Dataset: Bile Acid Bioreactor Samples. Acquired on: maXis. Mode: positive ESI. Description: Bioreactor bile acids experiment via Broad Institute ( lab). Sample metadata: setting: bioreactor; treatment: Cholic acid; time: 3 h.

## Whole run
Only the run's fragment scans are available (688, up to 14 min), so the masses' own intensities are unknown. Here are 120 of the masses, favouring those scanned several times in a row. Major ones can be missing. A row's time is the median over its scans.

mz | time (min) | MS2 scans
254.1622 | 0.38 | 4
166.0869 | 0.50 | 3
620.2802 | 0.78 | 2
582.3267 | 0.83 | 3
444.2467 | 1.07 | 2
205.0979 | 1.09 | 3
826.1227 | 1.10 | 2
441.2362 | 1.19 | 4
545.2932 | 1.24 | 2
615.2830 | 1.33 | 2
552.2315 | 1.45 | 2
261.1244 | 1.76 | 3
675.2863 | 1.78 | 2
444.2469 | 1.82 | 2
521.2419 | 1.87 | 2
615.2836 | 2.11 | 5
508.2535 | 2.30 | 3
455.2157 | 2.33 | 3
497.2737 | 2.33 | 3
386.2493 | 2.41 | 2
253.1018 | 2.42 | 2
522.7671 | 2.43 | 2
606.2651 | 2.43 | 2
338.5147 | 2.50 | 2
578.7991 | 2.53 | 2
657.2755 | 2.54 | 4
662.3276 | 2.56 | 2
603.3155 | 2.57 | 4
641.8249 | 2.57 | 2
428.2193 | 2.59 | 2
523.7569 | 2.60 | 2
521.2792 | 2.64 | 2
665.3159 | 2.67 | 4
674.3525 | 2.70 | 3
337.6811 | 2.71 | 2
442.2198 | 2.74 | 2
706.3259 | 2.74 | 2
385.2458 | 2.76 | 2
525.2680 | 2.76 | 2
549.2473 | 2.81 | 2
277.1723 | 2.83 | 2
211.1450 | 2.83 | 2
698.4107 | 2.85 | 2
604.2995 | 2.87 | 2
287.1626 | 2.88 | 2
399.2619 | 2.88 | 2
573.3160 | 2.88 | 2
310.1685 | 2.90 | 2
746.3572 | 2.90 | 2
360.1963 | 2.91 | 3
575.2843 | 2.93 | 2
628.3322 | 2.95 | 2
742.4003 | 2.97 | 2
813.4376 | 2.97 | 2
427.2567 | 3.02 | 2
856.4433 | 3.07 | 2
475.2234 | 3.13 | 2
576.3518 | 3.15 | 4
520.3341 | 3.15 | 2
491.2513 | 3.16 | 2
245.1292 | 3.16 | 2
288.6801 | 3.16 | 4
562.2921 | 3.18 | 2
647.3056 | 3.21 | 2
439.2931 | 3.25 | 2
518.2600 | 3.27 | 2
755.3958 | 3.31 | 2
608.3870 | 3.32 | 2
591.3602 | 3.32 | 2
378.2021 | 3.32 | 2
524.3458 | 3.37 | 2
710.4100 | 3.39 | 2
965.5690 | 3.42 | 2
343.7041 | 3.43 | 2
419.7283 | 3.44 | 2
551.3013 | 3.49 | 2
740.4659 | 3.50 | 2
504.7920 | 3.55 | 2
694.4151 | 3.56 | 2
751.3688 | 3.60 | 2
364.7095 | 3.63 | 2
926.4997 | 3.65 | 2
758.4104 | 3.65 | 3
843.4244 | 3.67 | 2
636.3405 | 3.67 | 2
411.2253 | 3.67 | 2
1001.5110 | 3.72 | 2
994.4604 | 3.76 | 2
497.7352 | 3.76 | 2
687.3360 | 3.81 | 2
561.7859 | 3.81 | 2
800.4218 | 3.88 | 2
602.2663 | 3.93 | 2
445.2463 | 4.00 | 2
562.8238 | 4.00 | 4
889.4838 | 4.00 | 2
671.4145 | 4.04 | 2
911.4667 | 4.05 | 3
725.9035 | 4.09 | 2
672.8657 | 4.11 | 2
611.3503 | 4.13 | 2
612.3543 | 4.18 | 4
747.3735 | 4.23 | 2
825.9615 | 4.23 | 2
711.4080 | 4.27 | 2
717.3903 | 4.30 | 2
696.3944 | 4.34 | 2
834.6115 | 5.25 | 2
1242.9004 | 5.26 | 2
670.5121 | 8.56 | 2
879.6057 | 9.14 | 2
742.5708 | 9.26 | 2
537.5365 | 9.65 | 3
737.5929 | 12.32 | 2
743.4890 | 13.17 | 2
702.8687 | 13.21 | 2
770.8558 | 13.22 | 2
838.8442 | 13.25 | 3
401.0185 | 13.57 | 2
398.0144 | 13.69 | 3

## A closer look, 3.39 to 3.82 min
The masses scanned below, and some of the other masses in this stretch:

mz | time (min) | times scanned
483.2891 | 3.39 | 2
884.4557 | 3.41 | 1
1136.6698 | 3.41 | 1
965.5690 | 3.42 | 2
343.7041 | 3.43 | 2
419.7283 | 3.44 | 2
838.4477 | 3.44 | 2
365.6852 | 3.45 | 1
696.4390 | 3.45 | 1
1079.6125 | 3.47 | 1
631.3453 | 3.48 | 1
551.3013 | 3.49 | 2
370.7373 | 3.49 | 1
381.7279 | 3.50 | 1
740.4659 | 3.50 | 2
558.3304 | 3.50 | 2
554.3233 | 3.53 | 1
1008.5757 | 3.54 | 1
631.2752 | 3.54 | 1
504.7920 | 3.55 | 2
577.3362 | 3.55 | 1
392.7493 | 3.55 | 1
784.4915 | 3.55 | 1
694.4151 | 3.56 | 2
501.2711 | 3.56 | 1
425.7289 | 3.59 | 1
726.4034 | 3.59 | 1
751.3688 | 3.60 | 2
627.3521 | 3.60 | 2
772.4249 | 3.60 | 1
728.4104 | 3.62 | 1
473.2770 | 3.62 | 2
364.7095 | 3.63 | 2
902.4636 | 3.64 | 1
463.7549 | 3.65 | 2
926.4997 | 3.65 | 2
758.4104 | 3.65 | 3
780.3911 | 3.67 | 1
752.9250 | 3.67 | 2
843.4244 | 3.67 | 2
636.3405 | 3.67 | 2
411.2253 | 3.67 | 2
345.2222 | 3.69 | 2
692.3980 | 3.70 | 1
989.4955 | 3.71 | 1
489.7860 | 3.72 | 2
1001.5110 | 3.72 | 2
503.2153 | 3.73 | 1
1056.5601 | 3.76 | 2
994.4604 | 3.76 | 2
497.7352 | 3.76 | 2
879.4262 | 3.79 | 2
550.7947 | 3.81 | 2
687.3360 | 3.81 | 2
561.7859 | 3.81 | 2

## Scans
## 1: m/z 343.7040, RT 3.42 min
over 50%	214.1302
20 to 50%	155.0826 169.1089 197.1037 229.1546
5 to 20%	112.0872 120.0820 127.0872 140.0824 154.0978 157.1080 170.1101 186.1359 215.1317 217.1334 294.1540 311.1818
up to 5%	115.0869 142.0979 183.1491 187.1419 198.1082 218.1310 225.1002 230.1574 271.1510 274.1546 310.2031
Small ions: 112.0872 C5H10N3+.

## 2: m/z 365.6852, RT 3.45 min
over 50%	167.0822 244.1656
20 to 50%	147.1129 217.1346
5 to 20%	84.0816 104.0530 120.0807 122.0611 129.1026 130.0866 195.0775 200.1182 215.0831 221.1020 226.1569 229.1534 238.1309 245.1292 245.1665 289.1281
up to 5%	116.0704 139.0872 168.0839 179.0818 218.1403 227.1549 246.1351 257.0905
Small ions: 147.1129 C6H15N2O2+, 130.0866 C6H12NO2+, 129.1026 C6H13N2O+, 120.0807 C8H10N+.

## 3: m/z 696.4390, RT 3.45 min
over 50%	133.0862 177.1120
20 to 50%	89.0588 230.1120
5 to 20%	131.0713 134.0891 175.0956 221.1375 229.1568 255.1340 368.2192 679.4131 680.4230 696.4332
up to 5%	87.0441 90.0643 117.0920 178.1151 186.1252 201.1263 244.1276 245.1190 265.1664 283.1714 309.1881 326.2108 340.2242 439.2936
Likely HO-PEG15-OH, OCCOCCOCCOCCOCCOCCOCCOCCOCCOCCOCCOCCOCCOCCOCCO (C30H62O16, [M+NH4]+). Estimated probability 0.71. Class: Organooxygen compounds.
Candidates for C30H62O16 [M+NH4]+, with the chance of each:
  71% HO-PEG15-OH, OCCOCCOCCOCCOCCOCCOCCOCCOCCOCCOCCOCCOCCOCCOCCO
  29% not listed
Annotated peaks:
  m/z 87.0441 C4H7O2+
  m/z 89.0588 C4H9O2+
  m/z 133.0862 C6H13O3+
  m/z 175.0956 C8H15O4+
  m/z 177.1120 C8H17O4+
  m/z 221.1375 C10H21O5+
  m/z 368.2192 C20H32O6+•
  m/z 679.4131 C30H63O16+ loss of NH3
  m/z 696.4332 C30H66NO16+ (precursor)

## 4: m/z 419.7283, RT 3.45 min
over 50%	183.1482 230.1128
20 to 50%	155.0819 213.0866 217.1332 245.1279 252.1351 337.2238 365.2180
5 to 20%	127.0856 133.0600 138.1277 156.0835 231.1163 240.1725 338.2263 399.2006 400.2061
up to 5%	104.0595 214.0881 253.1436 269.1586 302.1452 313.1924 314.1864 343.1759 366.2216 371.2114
Small ions: 155.0819 C7H11N2O2+, 138.1277 C9H16N+.

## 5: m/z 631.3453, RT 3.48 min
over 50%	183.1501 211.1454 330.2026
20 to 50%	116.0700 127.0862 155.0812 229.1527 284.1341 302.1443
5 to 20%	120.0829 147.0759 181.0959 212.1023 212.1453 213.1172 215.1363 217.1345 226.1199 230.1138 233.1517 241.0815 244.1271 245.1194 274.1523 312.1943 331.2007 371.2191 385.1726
C31H47N6O8+; most likely C31H46N6O8 as [M+H]+. No structure assigned. Estimated probability 0.89. Class: Polypeptides. A better scan would help confirm this.
Annotated peaks:
  m/z 116.0700 C5H10NO2+
  m/z 127.0862 C6H11N2O+
  m/z 147.0759 C5H11N2O3+
  m/z 155.0812 C7H11N2O2+
  m/z 183.1501 C10H19N2O+
  m/z 212.1023 C9H14N3O3+
  m/z 217.1345 C13H17N2O+
  m/z 226.1199 C12H18O4+•
  m/z 230.1138 C9H16N3O4+
  m/z 233.1517 C11H17N6+
  m/z 241.0815 C10H13N2O5+
  m/z 245.1194 C18H15N+•
  m/z 284.1341 C10H22NO8+
  m/z 330.2026 C15H28N3O5+
  m/z 385.1726 C16H25N4O7+

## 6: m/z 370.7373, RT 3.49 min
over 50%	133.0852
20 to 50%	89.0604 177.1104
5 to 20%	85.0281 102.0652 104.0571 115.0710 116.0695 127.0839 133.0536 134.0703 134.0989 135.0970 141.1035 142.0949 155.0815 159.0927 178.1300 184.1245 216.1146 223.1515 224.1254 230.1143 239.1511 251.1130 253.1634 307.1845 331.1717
Small ions: 155.0815 C7H11N2O2+, 85.0281 C4H5O2+.

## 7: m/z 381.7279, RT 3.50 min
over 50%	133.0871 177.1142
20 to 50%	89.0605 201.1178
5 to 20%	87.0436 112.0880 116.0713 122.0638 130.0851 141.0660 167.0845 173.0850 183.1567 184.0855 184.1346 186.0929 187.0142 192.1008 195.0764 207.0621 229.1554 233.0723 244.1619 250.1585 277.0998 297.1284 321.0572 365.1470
Small ions: 141.0660 C6H9N2O2+, 87.0436 C4H7O2+.

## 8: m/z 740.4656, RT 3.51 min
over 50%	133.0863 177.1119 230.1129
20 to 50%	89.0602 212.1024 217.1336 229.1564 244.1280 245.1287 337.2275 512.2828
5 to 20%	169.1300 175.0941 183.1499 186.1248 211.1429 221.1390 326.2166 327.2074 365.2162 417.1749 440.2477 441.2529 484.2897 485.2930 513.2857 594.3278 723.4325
Best ion formula, uncertain: C32H70NO17+. This spectrum alone may not be enough to confirm it.

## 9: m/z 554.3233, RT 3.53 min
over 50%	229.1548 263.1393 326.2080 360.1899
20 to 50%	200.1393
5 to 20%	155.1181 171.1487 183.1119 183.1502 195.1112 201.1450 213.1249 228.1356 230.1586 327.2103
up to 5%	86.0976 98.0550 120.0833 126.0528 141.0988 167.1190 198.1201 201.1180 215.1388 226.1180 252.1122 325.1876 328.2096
Best ion formula, uncertain: C26H44N5O8+. Estimated probability 0.54.
Annotated peaks:
  m/z 155.1181 C8H15N2O+
  m/z 171.1487 C9H19N2O+
  m/z 183.1119 C9H15N2O2+
  m/z 183.1502 C10H19N2O+
  m/z 200.1393 C9H18N3O2+
  m/z 215.1388 C10H19N2O3+
  m/z 229.1548 C11H21N2O3+
  m/z 263.1393 C14H19N2O3+
  m/z 326.2080 C16H28N3O4+
  m/z 360.1899 C16H28N2O7+•

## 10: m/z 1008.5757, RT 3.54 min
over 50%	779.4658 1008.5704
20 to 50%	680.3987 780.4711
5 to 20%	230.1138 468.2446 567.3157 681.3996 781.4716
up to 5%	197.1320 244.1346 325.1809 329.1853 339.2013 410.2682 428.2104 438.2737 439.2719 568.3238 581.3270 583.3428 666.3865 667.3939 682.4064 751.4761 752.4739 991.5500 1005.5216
Tentatively CCC(C)C(NC(=O)C(CCC(=O)O)NC(=O)C(CC(C)C)NC(=O)C(CCC(N)=O)NC(=O)C1CCCN1C(=O)C(N)C(C)C)C(=O)NC(C(=O)N1CCCC1C(=O)NC(CC(N)=O)C(=O)O)C(C)C or a related isomer (C46H77N11O14, [M+H]+). Estimated probability 0.62.
Annotated peaks:
  m/z 230.1138 C9H16N3O4+
  m/z 325.1809 C21H25O3+
  m/z 329.1853 C19H25N2O3+
  m/z 1008.5704 C46H78N11O14+ (precursor)

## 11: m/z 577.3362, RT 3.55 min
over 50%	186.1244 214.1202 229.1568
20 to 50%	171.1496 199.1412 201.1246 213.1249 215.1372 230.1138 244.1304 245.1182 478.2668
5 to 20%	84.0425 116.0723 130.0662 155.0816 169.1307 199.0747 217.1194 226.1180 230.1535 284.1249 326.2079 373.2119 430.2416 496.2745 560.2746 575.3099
Small ions: 171.1496 C9H19N2O+, 155.0816 C7H11N2O2+.

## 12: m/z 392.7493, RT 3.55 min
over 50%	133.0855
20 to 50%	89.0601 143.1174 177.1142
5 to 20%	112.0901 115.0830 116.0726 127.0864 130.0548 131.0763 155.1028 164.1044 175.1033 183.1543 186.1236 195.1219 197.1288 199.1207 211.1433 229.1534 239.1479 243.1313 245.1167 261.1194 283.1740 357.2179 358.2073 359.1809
Small ions: 133.0855 C6H13O3+, 127.0864 C6H11N2O+, 89.0601 C4H9O2+.

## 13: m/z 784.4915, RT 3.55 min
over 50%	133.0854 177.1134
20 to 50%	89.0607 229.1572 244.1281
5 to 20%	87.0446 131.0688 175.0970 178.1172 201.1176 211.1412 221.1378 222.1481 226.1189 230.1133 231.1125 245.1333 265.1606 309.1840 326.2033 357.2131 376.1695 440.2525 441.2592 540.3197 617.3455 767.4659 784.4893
Best ion formula, uncertain: C34H74NO18+. A better scan would help confirm this.

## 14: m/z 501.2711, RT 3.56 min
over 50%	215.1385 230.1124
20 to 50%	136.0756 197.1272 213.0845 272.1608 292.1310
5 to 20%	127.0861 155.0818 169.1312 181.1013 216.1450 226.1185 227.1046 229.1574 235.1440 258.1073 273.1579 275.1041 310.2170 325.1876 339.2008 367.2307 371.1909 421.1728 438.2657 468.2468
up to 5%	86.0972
Small ions: 155.0818 C7H11N2O2+, 136.0756 C8H10NO+.

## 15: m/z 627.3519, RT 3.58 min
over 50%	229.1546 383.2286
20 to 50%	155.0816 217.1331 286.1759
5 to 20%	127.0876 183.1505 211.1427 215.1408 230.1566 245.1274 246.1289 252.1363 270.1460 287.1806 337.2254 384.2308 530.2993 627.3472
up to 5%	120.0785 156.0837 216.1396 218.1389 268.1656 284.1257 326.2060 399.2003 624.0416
[M+H]+ of C32H46N6O7; probably Isoleucine, L-prolyl-phenylalanyl-prolylglycyl-prolyl-, CCC(C)C(NC(=O)C1CCCN1C(=O)CNC(=O)C1CCCN1C(=O)C(Cc1ccccc1)NC(=O)C1CCCN1)C(=O)O or a near isomer. Estimated probability 0.70. Class: Polypeptides.
Annotated peaks:
  m/z 127.0876 C6H11N2O+
  m/z 155.0816 C7H11N2O2+
  m/z 215.1408 C13H17N3+•
  m/z 217.1331 C13H17N2O+
  m/z 229.1546 C11H21N2O3+
  m/z 245.1274 C12H15N5O+•
  m/z 286.1759 C13H24N3O4+
  m/z 383.2286 C18H31N4O5+
  m/z 627.3472 C32H47N6O7+ (precursor)

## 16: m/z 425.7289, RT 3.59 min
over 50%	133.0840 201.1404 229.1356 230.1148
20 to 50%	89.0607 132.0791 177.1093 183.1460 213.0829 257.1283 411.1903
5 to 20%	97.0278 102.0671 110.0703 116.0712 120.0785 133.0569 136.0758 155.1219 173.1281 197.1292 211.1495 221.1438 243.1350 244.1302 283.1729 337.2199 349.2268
Small ions: 136.0758 C8H10NO+, 116.0712 C5H10NO2+.

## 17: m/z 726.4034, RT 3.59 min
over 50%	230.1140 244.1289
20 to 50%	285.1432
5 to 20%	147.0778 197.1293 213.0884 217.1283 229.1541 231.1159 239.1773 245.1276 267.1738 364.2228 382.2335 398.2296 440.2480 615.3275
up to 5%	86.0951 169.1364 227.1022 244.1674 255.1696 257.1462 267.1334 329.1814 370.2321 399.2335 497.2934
Best ion formula, uncertain: C33H56N7O11+. Estimated probability 0.59.
Annotated peaks:
  m/z 197.1293 C10H17N2O2+
  m/z 213.0884 C10H9N6+
  m/z 229.1541 C11H21N2O3+
  m/z 245.1276 C14H17N2O2+
  m/z 255.1696 C13H23N2O3+
  m/z 257.1462 C7H21N4O6+
  m/z 267.1738 C19H23O+
  m/z 285.1432 C11H19N5O4+•
  m/z 364.2228 C19H30N3O4+
  m/z 382.2335 C19H32N3O5+
  m/z 497.2934 C19H41N6O9+

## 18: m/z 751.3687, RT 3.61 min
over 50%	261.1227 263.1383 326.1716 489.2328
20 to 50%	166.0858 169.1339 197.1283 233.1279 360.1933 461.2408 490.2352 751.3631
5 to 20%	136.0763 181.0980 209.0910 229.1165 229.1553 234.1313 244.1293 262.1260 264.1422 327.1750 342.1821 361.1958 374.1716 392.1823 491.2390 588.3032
[M+H]+ of C38H50N6O10; probably CC(C)C(NC(=O)C1CCCN1C(=O)C(N)Cc1ccc(O)cc1)C(=O)NC(CCC(=O)O)C(=O)N1CCCC1C(=O)NC(Cc1ccccc1)C(=O)O or a near isomer. Estimated probability 0.77. Class: Carboxylic acids and derivatives.
Annotated peaks:
  m/z 136.0763 C8H10NO+
  m/z 166.0858 C9H12NO2+
  m/z 169.1339 C9H17N2O+
  m/z 181.0980 C9H13N2O2+
  m/z 197.1283 C10H17N2O2+
  m/z 209.0910 C8H11N5O2+•
  m/z 229.1553 C11H21N2O3+
  m/z 233.1279 C13H17N2O2+
  m/z 261.1227 C14H17N2O3+
  m/z 263.1383 C14H19N2O3+
  m/z 326.1716 C15H24N3O5+
  m/z 342.1821 C19H24N3O3+
  m/z 374.1716 C19H24N3O5+
  m/z 392.1823 C19H26N3O6+
  m/z 489.2328 C24H33N4O7+
  m/z 588.3032 C29H42N5O8+
  m/z 751.3631 C38H51N6O10+ (precursor)

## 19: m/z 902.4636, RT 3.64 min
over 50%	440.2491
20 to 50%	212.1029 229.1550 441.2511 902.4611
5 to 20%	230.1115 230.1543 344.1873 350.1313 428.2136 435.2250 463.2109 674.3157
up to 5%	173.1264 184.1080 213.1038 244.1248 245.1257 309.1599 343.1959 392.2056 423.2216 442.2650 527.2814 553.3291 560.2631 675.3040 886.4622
Tentatively CCC(C)C(NC(=O)C1CCCN1C(=O)C(CC(N)=O)NC(=O)C1CCCN1C(=O)C(NC(=O)C(CC(=O)O)NC(=O)C(CO)NC(=O)C(N)Cc1ccccc1)C(C)CC)C(=O)O or a related isomer (C42H63N9O13, [M+H]+). Estimated probability 0.50. Class: Peptidomimetics.
Candidates for C42H63N9O13 [M+H]+, with the chance of each:
  28% CCC(C)C(NC(=O)C1CCCN1C(=O)C(CC(N)=O)NC(=O)C1CCCN1C(=O)C(NC(=O)C(CC(=O)O)NC(=O)C(CO)NC(=O)C(N)Cc1ccccc1)C(C)CC)C(=O)O
  72% not listed
Annotated peaks:
  m/z 184.1080 C8H14N3O2+
  m/z 212.1029 C9H14N3O3+
  m/z 229.1550 C11H21N2O3+
  m/z 230.1543 C15H20NO+
  m/z 343.1959 C14H31O9+
  m/z 344.1873 C21H22N5+
  m/z 902.4611 C42H64N9O13+ (precursor)

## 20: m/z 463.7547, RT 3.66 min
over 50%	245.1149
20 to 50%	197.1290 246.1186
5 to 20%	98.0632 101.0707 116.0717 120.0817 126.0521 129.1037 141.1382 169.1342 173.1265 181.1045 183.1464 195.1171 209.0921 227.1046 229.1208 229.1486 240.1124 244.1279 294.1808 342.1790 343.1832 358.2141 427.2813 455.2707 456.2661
Small ions: 169.1342 C9H17N2O+, 141.1382 C8H17N2+, 101.0707 C4H9N2O+.

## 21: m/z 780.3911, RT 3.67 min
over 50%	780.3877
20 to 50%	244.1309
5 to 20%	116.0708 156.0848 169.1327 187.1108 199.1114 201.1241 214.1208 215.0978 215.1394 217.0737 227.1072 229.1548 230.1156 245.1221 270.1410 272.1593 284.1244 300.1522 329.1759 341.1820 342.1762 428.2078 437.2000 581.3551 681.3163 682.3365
C37H55N7NaO10+; most likely C37H55N7O10 as [M+Na]+. No structure assigned. Another ion of the same compound would help confirm this. Estimated probability 0.75.
Annotated peaks:
  m/z 116.0708 C5H10NO2+
  m/z 169.1327 C9H17N2O+
  m/z 199.1114 C14H15O+
  m/z 214.1208 C12H17NNaO+
  m/z 215.0978 C4H15N4O6+
  m/z 215.1394 C10H19N2O3+
  m/z 217.0737 C13H10N2Na+
  m/z 227.1072 C15H15O2+
  m/z 229.1548 C11H21N2O3+
  m/z 245.1221 C7H18N4NaO4+
  m/z 270.1410 C7H20N5O6+
  m/z 272.1593 C11H19N7Na+
  m/z 341.1820 C15H25N4O5+
  m/z 780.3877 C37H55N7NaO10+ (precursor)

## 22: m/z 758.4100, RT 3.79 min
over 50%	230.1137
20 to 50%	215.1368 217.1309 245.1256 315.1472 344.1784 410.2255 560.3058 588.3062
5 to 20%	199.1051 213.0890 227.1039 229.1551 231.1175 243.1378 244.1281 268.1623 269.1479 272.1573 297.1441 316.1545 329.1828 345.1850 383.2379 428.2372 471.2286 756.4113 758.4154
Elutes with scan 21, and the two masses fit one molecule, C37H55N7O10, as [M+Na]+ there and [M+H]+ here. The ion is then C37H56N7O10+.
Candidates for C37H55N7O10 [M+H]+, with the chance of each:
  16% CC(NC(=O)C(N)C(C)C)C(=O)N1CCCC1C(=O)NC(Cc1ccccc1)C(=O)N1CCCC1C(=O)NC(CCC(=O)O)C(=O)NC(C(=O)O)C(C)C (in silico)
  84% not listed
Annotated peaks:
  m/z 213.0890 C10H9N6+
  m/z 227.1039 C11H11N6+
  m/z 229.1551 C11H21N2O3+
  m/z 230.1137 C9H16N3O4+
  m/z 243.1378 C16H19O2+
  m/z 268.1623 C8H22N5O5+
  m/z 272.1573 C7H22N5O6+
  m/z 297.1441 C14H21N2O5+
  m/z 316.1545 C18H22NO4+
  m/z 329.1828 C14H25N4O5+
  m/z 344.1784 C10H26N5O8+
  m/z 345.1850 C24H25O2+
  m/z 410.2255 C15H32N5O8+
  m/z 588.3062 C34H42N3O6+

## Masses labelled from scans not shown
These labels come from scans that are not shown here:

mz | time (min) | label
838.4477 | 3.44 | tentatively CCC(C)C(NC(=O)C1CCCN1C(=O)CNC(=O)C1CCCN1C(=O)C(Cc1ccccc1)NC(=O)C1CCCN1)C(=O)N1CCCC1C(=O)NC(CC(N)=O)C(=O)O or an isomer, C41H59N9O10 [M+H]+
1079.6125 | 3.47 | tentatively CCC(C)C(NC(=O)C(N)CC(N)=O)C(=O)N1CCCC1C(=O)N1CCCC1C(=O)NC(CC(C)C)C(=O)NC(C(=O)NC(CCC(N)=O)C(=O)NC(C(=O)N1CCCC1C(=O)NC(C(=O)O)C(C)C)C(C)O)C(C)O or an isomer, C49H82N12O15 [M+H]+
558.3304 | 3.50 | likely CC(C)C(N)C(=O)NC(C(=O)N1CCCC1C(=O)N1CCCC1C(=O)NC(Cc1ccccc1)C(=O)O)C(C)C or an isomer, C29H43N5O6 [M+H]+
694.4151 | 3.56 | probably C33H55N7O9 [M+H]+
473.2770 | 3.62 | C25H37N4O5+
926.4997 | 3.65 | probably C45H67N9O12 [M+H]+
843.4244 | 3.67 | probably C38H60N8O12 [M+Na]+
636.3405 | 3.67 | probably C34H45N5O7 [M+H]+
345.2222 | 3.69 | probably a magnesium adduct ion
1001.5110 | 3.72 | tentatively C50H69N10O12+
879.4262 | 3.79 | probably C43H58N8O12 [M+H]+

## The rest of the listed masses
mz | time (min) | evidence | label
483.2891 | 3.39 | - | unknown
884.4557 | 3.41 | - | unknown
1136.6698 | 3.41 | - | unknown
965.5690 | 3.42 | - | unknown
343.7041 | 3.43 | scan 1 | unknown
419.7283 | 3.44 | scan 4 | unknown
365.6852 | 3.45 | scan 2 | unknown
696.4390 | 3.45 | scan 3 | likely HO-PEG15-OH, C30H62O16 [M+NH4]+, usually a lab contaminant
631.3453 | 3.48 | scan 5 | probably C31H46N6O8 [M+H]+
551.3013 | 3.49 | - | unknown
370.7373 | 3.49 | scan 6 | unknown
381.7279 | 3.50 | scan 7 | unknown
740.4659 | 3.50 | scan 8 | tentatively C32H70NO17+
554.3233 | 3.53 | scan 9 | tentatively C26H44N5O8+
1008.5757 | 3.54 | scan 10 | tentatively CCC(C)C(NC(=O)C(CCC(=O)O)NC(=O)C(CC(C)C)NC(=O)C(CCC(N)=O)NC(=O)C1CCCN1C(=O)C(N)C(C)C)C(=O)NC(C(=O)N1CCCC1C(=O)NC(CC(N)=O)C(=O)O)C(C)C or an isomer, C46H77N11O14 [M+H]+
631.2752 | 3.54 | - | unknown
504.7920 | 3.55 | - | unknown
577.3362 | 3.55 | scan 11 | unknown
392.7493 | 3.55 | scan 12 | unknown
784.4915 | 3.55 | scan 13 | tentatively C34H74NO18+
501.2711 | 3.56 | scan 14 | unknown
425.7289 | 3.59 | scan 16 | unknown
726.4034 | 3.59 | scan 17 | tentatively C33H56N7O11+
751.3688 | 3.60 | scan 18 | likely CC(C)C(NC(=O)C1CCCN1C(=O)C(N)Cc1ccc(O)cc1)C(=O)NC(CCC(=O)O)C(=O)N1CCCC1C(=O)NC(Cc1ccccc1)C(=O)O or an isomer, C38H50N6O10 [M+H]+
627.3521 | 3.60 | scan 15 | likely Isoleucine, L-prolyl-phenylalanyl-prolylglycyl-prolyl- or an isomer, C32H46N6O7 [M+H]+
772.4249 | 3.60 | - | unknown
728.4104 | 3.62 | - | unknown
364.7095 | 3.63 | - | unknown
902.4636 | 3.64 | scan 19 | tentatively CCC(C)C(NC(=O)C1CCCN1C(=O)C(CC(N)=O)NC(=O)C1CCCN1C(=O)C(NC(=O)C(CC(=O)O)NC(=O)C(CO)NC(=O)C(N)Cc1ccccc1)C(C)CC)C(=O)O or an isomer, C42H63N9O13 [M+H]+
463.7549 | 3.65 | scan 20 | unknown
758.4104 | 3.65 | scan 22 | probably C37H55N7O10 [M+H]+
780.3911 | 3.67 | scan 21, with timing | probably [M+Na]+ of the molecule that gives 758.4104 (C37H55N7O10)
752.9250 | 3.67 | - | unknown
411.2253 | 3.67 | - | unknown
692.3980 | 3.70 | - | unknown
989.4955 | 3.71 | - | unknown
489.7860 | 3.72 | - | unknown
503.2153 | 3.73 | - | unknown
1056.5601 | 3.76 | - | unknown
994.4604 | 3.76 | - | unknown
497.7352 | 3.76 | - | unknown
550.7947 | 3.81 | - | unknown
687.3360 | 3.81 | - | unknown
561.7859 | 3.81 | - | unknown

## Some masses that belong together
- At 3.65 min, 2 masses probably come from one molecule, C37H55N7O10: 758.4104 [M+H]+ and 780.3911 [M+Na]+.